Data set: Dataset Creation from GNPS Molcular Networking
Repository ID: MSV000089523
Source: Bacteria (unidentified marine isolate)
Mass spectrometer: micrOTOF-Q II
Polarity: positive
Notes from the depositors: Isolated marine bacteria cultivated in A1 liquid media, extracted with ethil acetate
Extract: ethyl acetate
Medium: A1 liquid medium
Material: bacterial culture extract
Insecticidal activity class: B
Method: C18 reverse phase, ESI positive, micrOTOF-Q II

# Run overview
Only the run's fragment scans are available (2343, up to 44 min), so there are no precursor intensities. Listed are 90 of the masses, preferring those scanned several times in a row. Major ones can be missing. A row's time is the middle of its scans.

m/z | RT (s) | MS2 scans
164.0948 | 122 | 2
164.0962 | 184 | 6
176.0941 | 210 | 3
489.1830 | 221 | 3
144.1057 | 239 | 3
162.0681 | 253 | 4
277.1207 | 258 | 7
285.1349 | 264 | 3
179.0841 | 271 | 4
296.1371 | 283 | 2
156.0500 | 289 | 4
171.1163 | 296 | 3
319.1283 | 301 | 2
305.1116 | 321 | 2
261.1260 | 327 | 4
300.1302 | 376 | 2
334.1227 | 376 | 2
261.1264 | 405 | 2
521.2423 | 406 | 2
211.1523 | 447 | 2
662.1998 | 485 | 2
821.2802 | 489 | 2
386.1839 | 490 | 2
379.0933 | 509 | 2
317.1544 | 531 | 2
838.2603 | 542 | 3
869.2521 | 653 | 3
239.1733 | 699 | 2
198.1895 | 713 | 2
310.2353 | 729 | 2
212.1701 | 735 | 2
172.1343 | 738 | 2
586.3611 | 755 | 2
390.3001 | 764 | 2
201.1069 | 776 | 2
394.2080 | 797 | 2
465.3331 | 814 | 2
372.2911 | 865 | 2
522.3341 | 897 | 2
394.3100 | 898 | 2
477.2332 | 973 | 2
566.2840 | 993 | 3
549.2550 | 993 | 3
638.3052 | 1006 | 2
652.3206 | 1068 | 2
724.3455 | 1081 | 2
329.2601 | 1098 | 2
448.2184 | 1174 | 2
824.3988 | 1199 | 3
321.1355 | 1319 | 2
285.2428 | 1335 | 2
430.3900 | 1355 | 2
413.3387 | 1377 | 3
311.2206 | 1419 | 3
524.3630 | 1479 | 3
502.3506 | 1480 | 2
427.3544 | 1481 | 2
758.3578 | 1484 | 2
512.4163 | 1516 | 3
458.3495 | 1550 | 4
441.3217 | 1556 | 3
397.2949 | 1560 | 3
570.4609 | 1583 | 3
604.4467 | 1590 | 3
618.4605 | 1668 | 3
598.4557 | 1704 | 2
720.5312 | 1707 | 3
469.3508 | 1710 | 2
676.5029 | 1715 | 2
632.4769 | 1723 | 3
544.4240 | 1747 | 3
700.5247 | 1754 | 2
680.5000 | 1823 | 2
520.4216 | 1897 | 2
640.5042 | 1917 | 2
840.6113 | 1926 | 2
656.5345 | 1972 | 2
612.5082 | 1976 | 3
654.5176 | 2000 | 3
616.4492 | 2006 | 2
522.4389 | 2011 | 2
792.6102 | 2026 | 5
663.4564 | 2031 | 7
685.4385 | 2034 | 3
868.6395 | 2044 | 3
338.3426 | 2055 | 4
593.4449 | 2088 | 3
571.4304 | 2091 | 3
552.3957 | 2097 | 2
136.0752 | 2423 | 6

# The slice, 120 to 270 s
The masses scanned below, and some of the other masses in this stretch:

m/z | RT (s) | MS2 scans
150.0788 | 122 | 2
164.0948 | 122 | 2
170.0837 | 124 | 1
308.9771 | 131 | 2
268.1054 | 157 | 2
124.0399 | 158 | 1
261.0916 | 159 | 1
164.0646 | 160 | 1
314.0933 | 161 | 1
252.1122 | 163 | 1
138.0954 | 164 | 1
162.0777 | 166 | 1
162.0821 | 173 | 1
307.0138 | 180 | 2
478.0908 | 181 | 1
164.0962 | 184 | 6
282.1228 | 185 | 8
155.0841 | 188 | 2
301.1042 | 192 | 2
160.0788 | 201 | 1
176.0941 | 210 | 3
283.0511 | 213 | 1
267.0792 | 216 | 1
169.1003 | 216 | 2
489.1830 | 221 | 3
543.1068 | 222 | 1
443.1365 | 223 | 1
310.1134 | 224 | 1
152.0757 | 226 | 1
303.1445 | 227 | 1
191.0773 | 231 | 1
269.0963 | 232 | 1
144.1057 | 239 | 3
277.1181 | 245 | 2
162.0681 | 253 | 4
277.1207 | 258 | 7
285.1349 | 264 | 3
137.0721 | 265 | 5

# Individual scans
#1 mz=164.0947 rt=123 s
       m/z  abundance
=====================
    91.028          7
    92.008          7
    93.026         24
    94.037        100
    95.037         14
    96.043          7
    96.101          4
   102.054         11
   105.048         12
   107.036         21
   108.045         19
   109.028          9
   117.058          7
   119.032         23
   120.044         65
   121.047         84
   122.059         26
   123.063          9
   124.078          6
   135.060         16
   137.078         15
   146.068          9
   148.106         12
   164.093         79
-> Tentative composition C7H10N5+. The call may need more than this one scan. Some main peaks are unassigned, so the spectrum may be mixed.

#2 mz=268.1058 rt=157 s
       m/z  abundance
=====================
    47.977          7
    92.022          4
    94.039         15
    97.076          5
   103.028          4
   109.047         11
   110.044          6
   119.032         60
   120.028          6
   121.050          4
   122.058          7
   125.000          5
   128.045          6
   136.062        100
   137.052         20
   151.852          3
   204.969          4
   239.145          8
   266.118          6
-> Ion C10H14N5O4+, likely [M+H]+ of C10H13N5O4; structure open. Likely class: Purine nucleosides.
Peaks: 128.045 C4H6N3O2+ loss of C6H8N2O2 | 122.058 C7H8NO+ loss of C3H6N4O3 | 119.032 C4H7O4+ loss of C6H7N5 | 97.076 C5H9N2+ loss of C5H5N3O4 | 94.039 C4H4N3+ loss of C6H10N2O4 | 92.022 C4H2N3+ loss of C6H12N2O4

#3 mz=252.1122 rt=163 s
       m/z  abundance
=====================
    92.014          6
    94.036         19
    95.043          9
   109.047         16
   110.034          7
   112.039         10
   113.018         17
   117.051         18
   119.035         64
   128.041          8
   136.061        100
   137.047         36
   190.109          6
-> Small ions: 109.047 C3H9O4+. Formula: undetermined. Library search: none.

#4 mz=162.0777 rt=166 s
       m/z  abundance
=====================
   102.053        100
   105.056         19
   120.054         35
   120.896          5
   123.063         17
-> Tentative composition C6H12NO4+.
Peaks: 123.063 C4H11O4+ loss of C2HN | 105.056 C4H9O3+ loss of C2H3NO | 102.053 C4H8NO2+ loss of C2H4O2

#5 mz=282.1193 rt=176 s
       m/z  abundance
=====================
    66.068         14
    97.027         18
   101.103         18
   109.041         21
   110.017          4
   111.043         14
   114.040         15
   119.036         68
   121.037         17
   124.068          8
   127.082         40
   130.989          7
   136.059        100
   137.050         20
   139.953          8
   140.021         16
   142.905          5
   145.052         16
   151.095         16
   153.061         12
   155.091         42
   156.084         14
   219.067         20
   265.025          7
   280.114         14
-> Tentative composition C11H16N5O4+.
Peaks: 155.091 C6H11N4O+ loss of C5H5NO3 | 119.036 C5H3N4+ loss of C6H13NO4 | 111.043 C6H7O2+ loss of C5H9N5O2 | 109.041 C5H5N2O+ loss of C6H11N3O3 | 97.027 C5H5O2+ loss of C6H11N5O2

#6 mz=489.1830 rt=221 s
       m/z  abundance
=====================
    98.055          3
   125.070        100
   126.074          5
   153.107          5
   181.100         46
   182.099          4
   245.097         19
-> Tentative composition C20H33N4O6S2+.
Peaks: 125.070 C6H9N2O+

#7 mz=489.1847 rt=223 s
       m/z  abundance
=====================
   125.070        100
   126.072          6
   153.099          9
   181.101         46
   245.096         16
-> Tentative composition C20H33N4O6S2+.
Peaks: 125.070 C6H9N2O+

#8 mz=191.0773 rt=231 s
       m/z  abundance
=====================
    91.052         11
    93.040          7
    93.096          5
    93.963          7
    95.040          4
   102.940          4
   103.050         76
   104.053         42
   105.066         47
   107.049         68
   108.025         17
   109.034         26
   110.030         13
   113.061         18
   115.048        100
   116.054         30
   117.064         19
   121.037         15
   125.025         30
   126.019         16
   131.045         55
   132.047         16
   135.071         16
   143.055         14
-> Small ions: 115.048 C4H7N2O2+. Ranked ion formulas (unconfirmed): C5H11N4O4+ 0.12. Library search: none.

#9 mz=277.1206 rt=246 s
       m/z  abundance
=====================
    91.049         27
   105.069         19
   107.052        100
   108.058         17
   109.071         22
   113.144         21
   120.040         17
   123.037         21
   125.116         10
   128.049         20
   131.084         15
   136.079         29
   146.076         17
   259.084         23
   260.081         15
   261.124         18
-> Tentative composition C14H17N2O4+. This scan alone may not settle the call. Some main peaks are unassigned, so the spectrum may be mixed.

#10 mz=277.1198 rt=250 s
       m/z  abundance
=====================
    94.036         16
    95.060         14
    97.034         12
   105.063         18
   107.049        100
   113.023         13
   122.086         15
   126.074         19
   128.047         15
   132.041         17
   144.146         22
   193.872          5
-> Tentatively cyclo(3-Hydroxy-Pro-Tyr), O=C1NC(Cc2ccc(O)cc2)C(=O)N2CC(O)CC12 or a related isomer (C14H16N2O4, [M+H]+). Likely class: Carboxylic acids and derivatives. This scan alone may not settle the call.
Candidates for C14H16N2O4 [M+H]+, with the chance of each: cyclo(3-Hydroxy-Pro-Tyr), O=C1NC(Cc2ccc(O)cc2)C(=O)N2CC(O)CC12, p=0.39 | something else, p=0.61
Peaks: 113.023 C5H5O3+ loss of C9H12N2O | 107.049 C7H7O+ loss of C7H10N2O3 | 95.060 C5H7N2+ loss of C9H10O4

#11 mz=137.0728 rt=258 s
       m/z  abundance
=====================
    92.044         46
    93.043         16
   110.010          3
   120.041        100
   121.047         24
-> The ion is C7H9N2O+. Some main peaks are unassigned, so the spectrum may be mixed.

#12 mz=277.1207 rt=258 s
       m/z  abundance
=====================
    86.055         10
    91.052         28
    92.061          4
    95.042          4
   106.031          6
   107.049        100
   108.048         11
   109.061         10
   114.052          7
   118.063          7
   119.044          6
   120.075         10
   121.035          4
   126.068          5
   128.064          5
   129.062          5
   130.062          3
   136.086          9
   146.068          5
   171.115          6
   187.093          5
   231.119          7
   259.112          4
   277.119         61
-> Tentatively cyclo(3-Hydroxy-Pro-Tyr), O=C1NC(Cc2ccc(O)cc2)C(=O)N2CC(O)CC12 or a related isomer (C14H16N2O4, [M+H]+). Likely class: Carboxylic acids and derivatives. This scan alone may not settle the call.
Candidates for C14H16N2O4 [M+H]+, with the chance of each: cyclo(3-Hydroxy-Pro-Tyr), O=C1NC(Cc2ccc(O)cc2)C(=O)N2CC(O)CC12, p=0.39 | something else, p=0.61
Peaks: 277.119 precursor | 171.115 C13H15+ loss of CH2N2O4 | 119.044 C3H7N2O3+ loss of C11H10O | 118.063 C8H8N+ loss of C6H9NO4 | 109.061 C2H9N2O3+ loss of C12H8O | 107.049 C7H7O+ loss of C7H10N2O3 | 91.052 C7H7+ loss of C7H10N2O4

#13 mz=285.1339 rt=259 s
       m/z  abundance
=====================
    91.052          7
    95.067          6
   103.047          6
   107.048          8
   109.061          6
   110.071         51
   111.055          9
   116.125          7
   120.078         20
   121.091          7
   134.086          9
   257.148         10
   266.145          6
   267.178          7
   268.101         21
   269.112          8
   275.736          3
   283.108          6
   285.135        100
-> Tentative composition C15H17N4O2+. This scan alone may not settle the call.

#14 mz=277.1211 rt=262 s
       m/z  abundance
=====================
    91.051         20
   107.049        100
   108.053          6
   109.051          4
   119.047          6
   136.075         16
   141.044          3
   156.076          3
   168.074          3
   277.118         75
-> Tentatively cyclo(3-Hydroxy-Pro-Tyr), O=C1NC(Cc2ccc(O)cc2)C(=O)N2CC(O)CC12 or a related isomer (C14H16N2O4, [M+H]+). Likely class: Carboxylic acids and derivatives.
Candidates for C14H16N2O4 [M+H]+, with the chance of each: cyclo(3-Hydroxy-Pro-Tyr), O=C1NC(Cc2ccc(O)cc2)C(=O)N2CC(O)CC12, p=0.43 | something else, p=0.57
Peaks: 277.118 precursor | 136.075 C8H10NO+ loss of C6H7NO3 | 119.047 C8H7O+ loss of C6H10N2O3 | 107.049 C7H7O+ loss of C7H10N2O3 | 91.051 C2H7N2O2+ loss of C12H10O2

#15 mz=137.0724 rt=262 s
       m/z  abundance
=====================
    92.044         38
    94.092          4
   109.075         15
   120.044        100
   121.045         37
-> Tentative composition C7H9N2O+.
Peaks: 120.044 C7H6NO+ loss of NH3 | 109.075 C6H9N2+ loss of CO

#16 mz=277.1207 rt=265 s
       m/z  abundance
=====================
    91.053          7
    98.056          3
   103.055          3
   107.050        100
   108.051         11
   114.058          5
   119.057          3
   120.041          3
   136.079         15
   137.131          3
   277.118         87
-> Tentatively cyclo(3-Hydroxy-Pro-Tyr), O=C1NC(Cc2ccc(O)cc2)C(=O)N2CC(O)CC12 or a related isomer (C14H16N2O4, [M+H]+). Likely class: Carboxylic acids and derivatives.
Candidates for C14H16N2O4 [M+H]+, with the chance of each: cyclo(3-Hydroxy-Pro-Tyr), O=C1NC(Cc2ccc(O)cc2)C(=O)N2CC(O)CC12, p=0.43 | something else, p=0.57
Peaks: 277.118 precursor | 107.050 C7H7O+ loss of C7H10N2O3 | 91.053 C7H7+ loss of C7H10N2O4

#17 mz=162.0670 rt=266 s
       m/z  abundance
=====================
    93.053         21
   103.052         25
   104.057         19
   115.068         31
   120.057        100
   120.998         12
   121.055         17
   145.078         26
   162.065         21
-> Mass differences fit C2H2O to 120.057. Formula: undetermined. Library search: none.

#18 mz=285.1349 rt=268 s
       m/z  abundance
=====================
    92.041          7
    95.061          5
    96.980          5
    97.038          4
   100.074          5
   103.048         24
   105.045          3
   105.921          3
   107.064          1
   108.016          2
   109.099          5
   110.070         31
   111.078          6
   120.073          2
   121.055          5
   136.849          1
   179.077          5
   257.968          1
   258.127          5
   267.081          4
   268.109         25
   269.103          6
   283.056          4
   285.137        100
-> Mass differences fit NH3 to 268.109. Small ions: 103.048 C3H7N2O2+, 95.061 C5H7N2+. Ranked ion formulas (unconfirmed): C14H22ClN2O2+ 0.33; C12H21N4O2S+ 0.10. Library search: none.

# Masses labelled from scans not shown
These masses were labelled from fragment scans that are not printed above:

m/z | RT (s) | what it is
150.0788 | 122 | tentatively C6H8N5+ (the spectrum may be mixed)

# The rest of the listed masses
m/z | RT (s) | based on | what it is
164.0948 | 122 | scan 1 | tentatively C7H10N5+ (the spectrum may be mixed)
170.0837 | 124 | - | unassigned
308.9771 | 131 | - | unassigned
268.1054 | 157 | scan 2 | probably C10H13N5O4 [M+H]+
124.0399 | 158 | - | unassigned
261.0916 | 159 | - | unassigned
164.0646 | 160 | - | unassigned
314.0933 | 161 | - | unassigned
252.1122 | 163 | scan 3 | unassigned
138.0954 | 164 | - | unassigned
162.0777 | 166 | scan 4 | tentatively C6H12NO4+
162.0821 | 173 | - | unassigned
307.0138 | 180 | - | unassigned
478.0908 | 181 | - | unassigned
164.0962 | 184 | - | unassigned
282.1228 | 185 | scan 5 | tentatively C11H16N5O4+
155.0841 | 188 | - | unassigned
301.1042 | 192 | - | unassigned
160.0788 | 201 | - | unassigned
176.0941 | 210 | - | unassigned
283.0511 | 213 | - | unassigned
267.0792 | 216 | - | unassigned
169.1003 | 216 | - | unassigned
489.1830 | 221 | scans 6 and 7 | tentatively C20H33N4O6S2+
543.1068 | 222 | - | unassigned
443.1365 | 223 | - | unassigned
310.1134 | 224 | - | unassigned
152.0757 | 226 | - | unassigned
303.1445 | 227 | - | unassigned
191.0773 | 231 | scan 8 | unassigned
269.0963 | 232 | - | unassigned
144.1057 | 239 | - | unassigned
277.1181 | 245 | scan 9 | tentatively C14H17N2O4+ (the spectrum may be mixed)
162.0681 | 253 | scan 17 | unassigned
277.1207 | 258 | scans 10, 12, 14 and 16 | tentatively cyclo(3-Hydroxy-Pro-Tyr) or an isomer, C14H16N2O4 [M+H]+
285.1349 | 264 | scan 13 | tentatively C15H17N4O2+
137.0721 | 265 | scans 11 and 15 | probably C7H9N2O+ (the spectrum may be mixed)